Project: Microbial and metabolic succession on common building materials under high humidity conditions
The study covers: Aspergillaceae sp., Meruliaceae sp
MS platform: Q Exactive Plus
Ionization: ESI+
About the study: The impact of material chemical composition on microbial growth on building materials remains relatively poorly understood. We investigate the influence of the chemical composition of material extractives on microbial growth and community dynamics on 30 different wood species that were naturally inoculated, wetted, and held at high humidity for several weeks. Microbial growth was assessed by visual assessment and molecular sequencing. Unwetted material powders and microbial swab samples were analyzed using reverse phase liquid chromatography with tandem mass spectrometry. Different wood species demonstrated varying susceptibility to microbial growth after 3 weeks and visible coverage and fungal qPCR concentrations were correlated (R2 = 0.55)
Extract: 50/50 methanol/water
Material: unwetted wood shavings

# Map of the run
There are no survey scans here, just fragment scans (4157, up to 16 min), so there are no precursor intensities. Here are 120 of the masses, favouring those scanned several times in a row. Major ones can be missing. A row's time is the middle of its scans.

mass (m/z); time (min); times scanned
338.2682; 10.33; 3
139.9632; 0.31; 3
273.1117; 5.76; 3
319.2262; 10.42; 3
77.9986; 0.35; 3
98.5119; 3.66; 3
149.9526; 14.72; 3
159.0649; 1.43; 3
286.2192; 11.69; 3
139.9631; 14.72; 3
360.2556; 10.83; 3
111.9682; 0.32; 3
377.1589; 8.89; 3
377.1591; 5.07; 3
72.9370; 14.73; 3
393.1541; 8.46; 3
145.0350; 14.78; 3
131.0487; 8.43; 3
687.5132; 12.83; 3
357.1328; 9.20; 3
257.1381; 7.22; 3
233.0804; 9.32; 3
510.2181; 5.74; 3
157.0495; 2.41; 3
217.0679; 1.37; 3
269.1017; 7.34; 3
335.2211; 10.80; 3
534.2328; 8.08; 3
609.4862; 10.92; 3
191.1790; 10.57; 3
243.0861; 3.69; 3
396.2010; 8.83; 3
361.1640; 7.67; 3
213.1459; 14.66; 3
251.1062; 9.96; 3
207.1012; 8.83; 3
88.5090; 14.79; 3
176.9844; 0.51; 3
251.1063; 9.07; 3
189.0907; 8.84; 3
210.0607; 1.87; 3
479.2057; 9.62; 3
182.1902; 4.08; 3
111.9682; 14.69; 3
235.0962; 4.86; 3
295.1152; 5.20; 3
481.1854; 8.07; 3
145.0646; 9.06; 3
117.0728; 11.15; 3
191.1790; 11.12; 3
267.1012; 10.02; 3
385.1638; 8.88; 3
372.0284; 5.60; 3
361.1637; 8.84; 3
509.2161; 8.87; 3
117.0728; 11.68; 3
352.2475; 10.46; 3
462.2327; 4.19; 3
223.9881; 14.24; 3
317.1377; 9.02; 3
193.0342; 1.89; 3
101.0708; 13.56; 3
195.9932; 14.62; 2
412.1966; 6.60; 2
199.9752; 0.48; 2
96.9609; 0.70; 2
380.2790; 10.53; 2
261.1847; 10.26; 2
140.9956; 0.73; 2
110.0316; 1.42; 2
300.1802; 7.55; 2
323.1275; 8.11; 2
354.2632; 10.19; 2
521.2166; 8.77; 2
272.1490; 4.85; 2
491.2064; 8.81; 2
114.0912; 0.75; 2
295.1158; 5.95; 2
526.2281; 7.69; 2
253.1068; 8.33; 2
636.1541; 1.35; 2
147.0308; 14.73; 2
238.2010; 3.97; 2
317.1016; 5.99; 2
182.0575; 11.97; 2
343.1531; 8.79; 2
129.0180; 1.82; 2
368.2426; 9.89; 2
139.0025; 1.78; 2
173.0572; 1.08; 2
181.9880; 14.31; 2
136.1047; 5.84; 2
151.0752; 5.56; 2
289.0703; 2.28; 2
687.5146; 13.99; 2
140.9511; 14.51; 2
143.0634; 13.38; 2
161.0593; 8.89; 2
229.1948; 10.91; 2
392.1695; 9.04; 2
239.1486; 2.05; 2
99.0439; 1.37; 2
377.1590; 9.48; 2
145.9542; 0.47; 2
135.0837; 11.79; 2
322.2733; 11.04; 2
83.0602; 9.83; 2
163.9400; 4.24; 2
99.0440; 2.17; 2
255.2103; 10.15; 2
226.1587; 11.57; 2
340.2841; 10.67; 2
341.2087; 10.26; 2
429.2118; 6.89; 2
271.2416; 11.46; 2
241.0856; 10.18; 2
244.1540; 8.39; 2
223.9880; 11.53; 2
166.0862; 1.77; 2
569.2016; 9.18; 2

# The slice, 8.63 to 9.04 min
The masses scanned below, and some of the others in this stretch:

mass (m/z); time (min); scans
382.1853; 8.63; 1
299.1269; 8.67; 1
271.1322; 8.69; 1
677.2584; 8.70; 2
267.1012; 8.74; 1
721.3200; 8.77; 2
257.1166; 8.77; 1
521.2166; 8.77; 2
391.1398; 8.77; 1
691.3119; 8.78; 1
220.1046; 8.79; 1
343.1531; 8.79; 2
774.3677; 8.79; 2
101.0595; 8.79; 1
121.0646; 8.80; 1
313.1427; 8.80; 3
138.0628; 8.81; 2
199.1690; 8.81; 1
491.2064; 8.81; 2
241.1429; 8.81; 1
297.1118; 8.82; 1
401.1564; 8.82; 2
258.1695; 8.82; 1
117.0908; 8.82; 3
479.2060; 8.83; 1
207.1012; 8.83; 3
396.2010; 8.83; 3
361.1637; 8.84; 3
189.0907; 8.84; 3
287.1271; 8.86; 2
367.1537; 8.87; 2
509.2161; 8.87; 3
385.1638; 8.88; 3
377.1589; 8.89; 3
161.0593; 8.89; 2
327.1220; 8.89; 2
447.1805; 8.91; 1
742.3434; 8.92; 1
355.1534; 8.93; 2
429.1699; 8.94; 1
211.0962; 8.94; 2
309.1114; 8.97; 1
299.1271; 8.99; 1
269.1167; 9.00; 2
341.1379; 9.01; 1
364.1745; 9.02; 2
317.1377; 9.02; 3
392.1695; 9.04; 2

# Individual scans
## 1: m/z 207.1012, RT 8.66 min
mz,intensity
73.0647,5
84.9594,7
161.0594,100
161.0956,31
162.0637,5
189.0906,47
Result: Composition C12H15O3+; not identified further. Class: Benzofurans.
Annotated peaks: 73.0647 C4H9O+; 161.0594 C10H9O2+ loss of C2H6O; 161.0956 C11H13O+ loss of CH2O2; 189.0906 C12H13O2+ loss of H2O

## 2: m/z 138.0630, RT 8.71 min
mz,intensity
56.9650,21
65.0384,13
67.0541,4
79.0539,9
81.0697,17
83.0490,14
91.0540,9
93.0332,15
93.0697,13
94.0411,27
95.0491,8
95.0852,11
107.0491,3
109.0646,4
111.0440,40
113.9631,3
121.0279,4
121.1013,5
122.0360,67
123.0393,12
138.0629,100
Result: Best ion formula, uncertain: C8H9O2+. What was isolated is the M+1 isotope of that ion.

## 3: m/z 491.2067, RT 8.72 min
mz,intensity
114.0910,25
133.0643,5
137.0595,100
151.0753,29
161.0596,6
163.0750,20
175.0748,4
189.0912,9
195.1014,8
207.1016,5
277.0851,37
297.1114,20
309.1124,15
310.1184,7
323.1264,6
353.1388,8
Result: Composition C29H31O7+; not identified further.
Annotated peaks: 133.0643 C9H9O+; 137.0595 C8H9O2+; 151.0753 C9H11O2+; 161.0596 C10H9O2+; 163.0750 C10H11O2+; 175.0748 C11H11O2+; 189.0912 C12H13O2+; 195.1014 C11H15O3+; 207.1016 C12H15O3+; 277.0851 C18H13O3+; 297.1114 C18H17O4+; 309.1124 C19H17O4+; 323.1264 C20H19O4+; 353.1388 C21H21O5+

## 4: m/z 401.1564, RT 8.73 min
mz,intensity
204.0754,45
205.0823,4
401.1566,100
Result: Likely formula C20H26O7 ([M+Na]+, ion C20H26NaO7+).
Annotated peaks: 204.0754 C10H13NaO3+•; 205.0823 C10H14NaO3+; 401.1566 C20H26NaO7+ precursor
Chance of each structure for C20H26O7 [M+Na]+: 4,7,9,9'-Tetrahydroxy-3,3'-dimethoxy-8-O-4'-neolignan, COc1cc(C(O)C(CO)Oc2ccc(CCCO)cc2OC)ccc1O (48%); other (52%)

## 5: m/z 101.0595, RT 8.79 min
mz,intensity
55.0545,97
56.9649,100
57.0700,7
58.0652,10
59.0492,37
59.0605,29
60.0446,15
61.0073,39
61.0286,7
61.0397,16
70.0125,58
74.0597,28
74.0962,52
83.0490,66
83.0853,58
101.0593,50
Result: Likely formula C5H8O2 ([M+H]+, ion C5H9O2+).

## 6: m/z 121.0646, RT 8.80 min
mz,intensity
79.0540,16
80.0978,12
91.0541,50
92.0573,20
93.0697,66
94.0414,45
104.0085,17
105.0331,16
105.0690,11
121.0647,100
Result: Composition C8H9O+; not identified further. Possibly formed in the source.
Annotated peaks: 79.0540 C6H7+ loss of C2H2O; 91.0541 C7H7+ loss of CH2O; 93.0697 C7H9+ loss of CO; 94.0414 C6H6O+•; 105.0331 C7H5O+ loss of CH4; 121.0647 C8H9O+ precursor

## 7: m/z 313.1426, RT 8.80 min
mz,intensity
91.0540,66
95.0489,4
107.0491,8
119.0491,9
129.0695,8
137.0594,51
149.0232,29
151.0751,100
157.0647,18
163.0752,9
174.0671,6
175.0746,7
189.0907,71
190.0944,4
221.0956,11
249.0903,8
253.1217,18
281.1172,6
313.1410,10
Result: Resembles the [M+H-H2O]+ spectrum of 1-(4-hydroxy-3-methoxyphenyl)-6-methoxy-2,3-dimethyl-3,4-dihydro-1H-naphthalene-2,7-diol (COc1cc(C2c3cc(O)c(OC)cc3CC(C)C2(C)O)ccc1O, m/z 327.1591); the precursor differs by -CH2. (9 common, 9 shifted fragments) That gives C19H21O4+. Treat the relationship as a lead only.
Annotated peaks: 91.0540 C7H7+; 107.0491 C7H7O+; 119.0491 C8H7O+; 129.0695 C10H9+; 137.0594 C8H9O2+; 151.0751 C9H11O2+; 157.0647 C11H9O+; 175.0746 C11H11O2+; 189.0907 C12H13O2+; 281.1172 C18H17O3+ loss of CH4O; 313.1410 C19H21O4+ precursor

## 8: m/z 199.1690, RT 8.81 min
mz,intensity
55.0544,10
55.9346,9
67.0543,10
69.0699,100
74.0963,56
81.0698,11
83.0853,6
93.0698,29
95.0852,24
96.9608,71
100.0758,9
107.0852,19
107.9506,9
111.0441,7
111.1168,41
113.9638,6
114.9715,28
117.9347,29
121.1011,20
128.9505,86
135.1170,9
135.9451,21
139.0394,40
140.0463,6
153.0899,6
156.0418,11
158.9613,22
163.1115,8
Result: Likely formula C12H22O2 ([M+H]+, ion C12H23O2+). Much of the strong signal is not assigned to this ion.

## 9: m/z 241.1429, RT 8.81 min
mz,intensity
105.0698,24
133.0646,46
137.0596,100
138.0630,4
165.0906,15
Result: Likely formula C13H20O4 ([M+H]+, ion C13H21O4+).
Annotated peaks: 105.0698 C8H9+; 137.0596 C8H9O2+; 165.0906 C10H13O2+ loss of C3H8O2

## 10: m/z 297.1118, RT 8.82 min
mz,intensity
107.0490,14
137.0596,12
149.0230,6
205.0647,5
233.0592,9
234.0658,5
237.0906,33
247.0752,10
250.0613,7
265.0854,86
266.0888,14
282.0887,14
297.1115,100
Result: Composition C18H17O4+; not identified further.
Annotated peaks: 107.0490 C7H7O+; 137.0596 C8H9O2+; 149.0230 C8H5O3+; 205.0647 C15H9O+ loss of C3H8O3; 233.0592 C16H9O2+; 237.0906 C16H13O2+ loss of C2H4O2; 247.0752 C17H11O2+; 265.0854 C17H13O3+ loss of CH4O; 282.0887 C17H14O4+•; 297.1115 C18H17O4+ precursor

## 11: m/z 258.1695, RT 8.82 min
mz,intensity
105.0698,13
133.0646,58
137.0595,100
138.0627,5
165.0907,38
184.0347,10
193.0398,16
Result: Appears at about the same time as scan 9, and the two masses fit one molecule, C13H20O4, as [M+H]+ there and [M+NH4]+ here. That would make the ion C13H24NO4+.
Annotated peaks: 105.0698 C8H9+; 133.0646 C9H9O+; 137.0595 C8H9O2+; 165.0907 C10H13O2+

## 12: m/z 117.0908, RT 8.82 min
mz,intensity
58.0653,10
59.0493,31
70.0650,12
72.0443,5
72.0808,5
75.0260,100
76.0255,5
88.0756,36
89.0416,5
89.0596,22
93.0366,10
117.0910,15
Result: Neutral losses: C2H4 to 89.0596. By mass alone: 89.0596 C4H9O2+, 88.0756 C4H10NO+, 72.0808 C4H10N+, 72.0443 C3H6NO+, 70.0650 C4H8N+, 59.0493 C3H7O+, 58.0653 C3H8N+. Formula: undetermined. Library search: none.

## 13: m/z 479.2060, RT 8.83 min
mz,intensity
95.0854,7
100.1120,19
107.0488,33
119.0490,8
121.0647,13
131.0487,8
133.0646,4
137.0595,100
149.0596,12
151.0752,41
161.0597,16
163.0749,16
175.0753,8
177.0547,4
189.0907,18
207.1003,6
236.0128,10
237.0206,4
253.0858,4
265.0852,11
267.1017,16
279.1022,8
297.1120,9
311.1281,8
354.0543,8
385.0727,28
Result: Best ion formula, uncertain: C28H31O7+.
Annotated peaks: 95.0854 C7H11+; 107.0488 C7H7O+; 119.0490 C8H7O+; 121.0647 C8H9O+; 131.0487 C9H7O+; 133.0646 C9H9O+; 137.0595 C8H9O2+; 149.0596 C9H9O2+; 151.0752 C9H11O2+; 161.0597 C10H9O2+; 163.0749 C10H11O2+; 175.0753 C11H11O2+; 177.0547 C10H9O3+; 189.0907 C12H13O2+; 253.0858 C16H13O3+; 265.0852 C17H13O3+; 267.1017 C17H15O3+; 279.1022 C18H15O3+; 297.1120 C18H17O4+; 311.1281 C19H19O4+

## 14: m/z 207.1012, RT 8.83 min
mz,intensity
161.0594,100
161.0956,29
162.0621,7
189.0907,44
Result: Composition C12H15O3+; not identified further. Class: Benzofurans.
Annotated peaks: 161.0594 C10H9O2+ loss of C2H6O; 161.0956 C11H13O+ loss of CH2O2; 189.0907 C12H13O2+ loss of H2O

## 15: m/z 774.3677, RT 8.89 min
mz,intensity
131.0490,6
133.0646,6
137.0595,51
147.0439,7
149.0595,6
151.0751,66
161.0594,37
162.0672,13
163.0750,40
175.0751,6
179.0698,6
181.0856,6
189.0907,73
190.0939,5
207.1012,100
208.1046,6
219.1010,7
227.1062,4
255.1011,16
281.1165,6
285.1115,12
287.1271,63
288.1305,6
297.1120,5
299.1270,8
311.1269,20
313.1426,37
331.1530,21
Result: [2M+NH4]+ of C20H26O7; best candidate, uncertain: 4,7,9,9'-Tetrahydroxy-3,3'-dimethoxy-8-O-4'-neolignan, COc1cc(C(O)C(CO)Oc2ccc(CCCO)cc2OC)ccc1O. This ion alone may not settle the call.
Annotated peaks: 131.0490 C9H7O+; 133.0646 C9H9O+; 137.0595 C8H9O2+; 147.0439 C9H7O2+; 149.0595 C9H9O2+; 151.0751 C9H11O2+; 161.0594 C10H9O2+; 162.0672 C10H10O2+•; 163.0750 C10H11O2+; 175.0751 C11H11O2+; 179.0698 C10H11O3+; 181.0856 C10H13O3+; 189.0907 C12H13O2+; 207.1012 C12H15O3+; 219.1010 C13H15O3+; 227.1062 C15H15O2+; 255.1011 C16H15O3+; 281.1165 C18H17O3+; 285.1115 C17H17O4+; 287.1271 C17H19O4+; 297.1120 C18H17O4+; 299.1270 C18H19O4+; 311.1269 C19H19O4+; 313.1426 C19H21O4+; 331.1530 C19H23O5+

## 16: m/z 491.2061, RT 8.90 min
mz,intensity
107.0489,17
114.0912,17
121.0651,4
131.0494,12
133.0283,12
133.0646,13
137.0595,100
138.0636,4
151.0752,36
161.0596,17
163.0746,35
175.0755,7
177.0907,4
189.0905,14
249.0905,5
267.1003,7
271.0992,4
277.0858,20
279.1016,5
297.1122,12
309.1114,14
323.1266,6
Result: Composition C29H31O7+; not identified further.
Annotated peaks: 107.0489 C7H7O+; 121.0651 C8H9O+; 131.0494 C9H7O+; 133.0283 C8H5O2+; 133.0646 C9H9O+; 137.0595 C8H9O2+; 151.0752 C9H11O2+; 161.0596 C10H9O2+; 163.0746 C10H11O2+; 175.0755 C11H11O2+; 177.0907 C11H13O2+; 189.0905 C12H13O2+; 249.0905 C17H13O2+; 267.1003 C17H15O3+; 277.0858 C18H13O3+; 279.1016 C18H15O3+; 297.1122 C18H17O4+; 309.1114 C19H17O4+; 323.1266 C20H19O4+

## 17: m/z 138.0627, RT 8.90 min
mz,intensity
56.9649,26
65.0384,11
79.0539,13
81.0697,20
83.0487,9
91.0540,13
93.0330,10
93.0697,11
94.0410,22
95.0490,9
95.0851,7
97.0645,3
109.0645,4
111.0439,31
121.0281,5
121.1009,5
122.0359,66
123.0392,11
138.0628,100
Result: Best ion formula, uncertain: C8H9O2+. What was isolated is the M+1 isotope of that ion.

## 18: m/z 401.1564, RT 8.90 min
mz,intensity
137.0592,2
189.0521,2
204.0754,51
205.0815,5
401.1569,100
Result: Likely formula C20H26O7 ([M+Na]+, ion C20H26NaO7+).
Annotated peaks: 137.0592 C8H9O2+; 189.0521 C9H10NaO3+; 204.0754 C10H13NaO3+•; 401.1569 C20H26NaO7+ precursor
Chance of each structure for C20H26O7 [M+Na]+: 4,7,9,9'-Tetrahydroxy-3,3'-dimethoxy-8-O-4'-neolignan, COc1cc(C(O)C(CO)Oc2ccc(CCCO)cc2OC)ccc1O (48%); other (52%)

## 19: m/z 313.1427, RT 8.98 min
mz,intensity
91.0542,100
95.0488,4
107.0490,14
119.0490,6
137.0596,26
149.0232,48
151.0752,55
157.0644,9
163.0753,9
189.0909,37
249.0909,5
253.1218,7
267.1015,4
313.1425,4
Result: Composition C19H21O4+; not identified further. This scan alone may not settle the call.
Annotated peaks: 91.0542 C7H7+; 95.0488 C6H7O+; 107.0490 C7H7O+; 119.0490 C8H7O+; 137.0596 C8H9O2+; 149.0232 C8H5O3+; 151.0752 C9H11O2+; 157.0644 C11H9O+; 163.0753 C10H11O2+; 189.0909 C12H13O2+; 249.0909 C17H13O2+; 253.1218 C17H17O2+ loss of C2H4O2; 267.1015 C17H15O3+ loss of C2H6O; 313.1425 C19H21O4+ precursor

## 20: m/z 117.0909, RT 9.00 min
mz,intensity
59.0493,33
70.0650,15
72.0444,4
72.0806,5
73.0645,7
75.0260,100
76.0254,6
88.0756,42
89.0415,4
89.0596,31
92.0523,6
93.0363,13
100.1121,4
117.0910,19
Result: Neutral losses: C2H4 to 89.0596. By mass alone: 89.0596 C4H9O2+, 88.0756 C4H10NO+, 73.0645 C4H9O+, 72.0806 C4H10N+, 70.0650 C4H8N+, 59.0493 C3H7O+. Formula: undetermined. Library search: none.

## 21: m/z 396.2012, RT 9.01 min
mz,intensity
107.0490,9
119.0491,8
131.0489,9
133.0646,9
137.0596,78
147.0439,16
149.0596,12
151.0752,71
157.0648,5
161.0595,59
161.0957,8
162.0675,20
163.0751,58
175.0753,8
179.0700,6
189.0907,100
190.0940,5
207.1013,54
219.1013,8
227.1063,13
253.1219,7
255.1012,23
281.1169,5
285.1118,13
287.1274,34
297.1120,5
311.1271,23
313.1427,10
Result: Appears at about the same time as scan 15, and the two masses fit one molecule, C20H26O7, as [2M+NH4]+ there and [M+NH4]+ here. [M+NH4]+ of C20H26O7, probably 4,7,9,9'-Tetrahydroxy-3,3'-dimethoxy-8-O-4'-neolignan, COc1cc(C(O)C(CO)Oc2ccc(CCCO)cc2OC)ccc1O.
Annotated peaks: 107.0490 C7H7O+ hydroxybenzyl; 119.0491 C8H7O+; 131.0489 C9H7O+; 133.0646 C9H9O+; 137.0596 C8H9O2+; 147.0439 C9H7O2+; 149.0596 C9H9O2+; 151.0752 C9H11O2+; 157.0648 C11H9O+; 161.0595 C10H9O2+; 161.0957 C11H13O+; 162.0675 C10H10O2+•; 163.0751 C10H11O2+; 175.0753 C11H11O2+; 179.0700 C10H11O3+; 189.0907 C12H13O2+; 207.1013 C12H15O3+; 219.1013 C13H15O3+; 253.1219 C17H17O2+; 281.1169 C18H17O3+; 285.1118 C17H17O4+; 287.1274 C17H19O4+; 297.1120 C18H17O4+; 311.1271 C19H19O4+; 313.1427 C19H21O4+
Chance of each structure for C20H26O7 [M+NH4]+: 4,7,9,9'-Tetrahydroxy-3,3'-dimethoxy-8-O-4'-neolignan, COc1cc(C(O)C(CO)Oc2ccc(CCCO)cc2OC)ccc1O (72%); other (28%)

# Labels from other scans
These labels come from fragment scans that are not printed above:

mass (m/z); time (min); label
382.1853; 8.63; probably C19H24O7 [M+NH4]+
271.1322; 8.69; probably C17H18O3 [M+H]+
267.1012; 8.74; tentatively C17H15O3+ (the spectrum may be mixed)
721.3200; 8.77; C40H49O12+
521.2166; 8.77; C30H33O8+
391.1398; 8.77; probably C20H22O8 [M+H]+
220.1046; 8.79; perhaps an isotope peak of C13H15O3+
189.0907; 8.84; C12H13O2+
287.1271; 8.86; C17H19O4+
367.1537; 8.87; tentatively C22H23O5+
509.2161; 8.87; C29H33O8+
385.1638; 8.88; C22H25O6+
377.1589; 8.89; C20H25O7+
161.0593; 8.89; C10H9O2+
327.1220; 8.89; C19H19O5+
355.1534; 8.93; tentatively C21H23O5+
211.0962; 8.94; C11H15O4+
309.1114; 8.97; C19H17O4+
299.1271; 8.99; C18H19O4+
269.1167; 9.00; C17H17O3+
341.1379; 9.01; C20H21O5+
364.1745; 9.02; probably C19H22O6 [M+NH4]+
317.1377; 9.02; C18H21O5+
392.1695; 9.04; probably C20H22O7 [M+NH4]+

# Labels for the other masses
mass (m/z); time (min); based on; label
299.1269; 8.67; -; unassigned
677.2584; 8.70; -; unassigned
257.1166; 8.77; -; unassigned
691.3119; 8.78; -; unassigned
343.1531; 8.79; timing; probably [M+H-2H2O]+ of the molecule that gives 396.2010 (C20H26O7)
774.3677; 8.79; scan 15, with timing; probably [2M+NH4]+ of the molecule that gives 396.2010 (C20H26O7)
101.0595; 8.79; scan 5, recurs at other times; probably C5H8O2 [M+H]+ (perhaps background, or a peak's tail)
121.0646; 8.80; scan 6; C8H9O+
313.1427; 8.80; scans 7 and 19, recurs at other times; C19H21O4+ (perhaps background, or a peak's tail)
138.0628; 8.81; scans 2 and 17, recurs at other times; perhaps an isotope peak of C8H9O2+ (perhaps background, or a peak's tail)
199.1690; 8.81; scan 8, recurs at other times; probably C12H22O2 [M+H]+ (the spectrum may be mixed) (perhaps background, or a peak's tail)
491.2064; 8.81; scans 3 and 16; C29H31O7+
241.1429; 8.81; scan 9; probably C13H20O4 [M+H]+
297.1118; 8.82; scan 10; C18H17O4+
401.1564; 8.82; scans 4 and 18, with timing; probably [M+Na]+ of the molecule that gives 396.2010 (C20H26O7)
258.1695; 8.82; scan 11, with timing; probably [M+NH4]+ of the molecule that gives 241.1429 (C13H20O4)
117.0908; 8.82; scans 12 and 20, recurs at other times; unassigned (perhaps background, or a peak's tail)
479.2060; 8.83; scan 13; tentatively C28H31O7+
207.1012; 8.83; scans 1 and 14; C12H15O3+
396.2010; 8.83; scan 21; likely 4,7,9,9'-Tetrahydroxy-3,3'-dimethoxy-8-O-4'-neolignan, C20H26O7 [M+NH4]+
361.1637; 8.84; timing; probably [M+H-H2O]+ of the molecule that gives 396.2010 (C20H26O7)
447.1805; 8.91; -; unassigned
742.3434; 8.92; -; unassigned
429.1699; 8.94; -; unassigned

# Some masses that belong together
- At 8.81 min, 2 masses probably come from one molecule, C13H20O4: 241.1429 [M+H]+ and 258.1695 [M+NH4]+.
- At 8.83 min, 5 masses probably come from one molecule, likely 4,7,9,9'-Tetrahydroxy-3,3'-dimethoxy-8-O-4'-neolignan (C20H26O7): 396.2010 [M+NH4]+, 401.1564 [M+Na]+, 361.1637 [M+H-H2O]+, 343.1531 [M+H-2H2O]+ and 774.3677 [2M+NH4]+.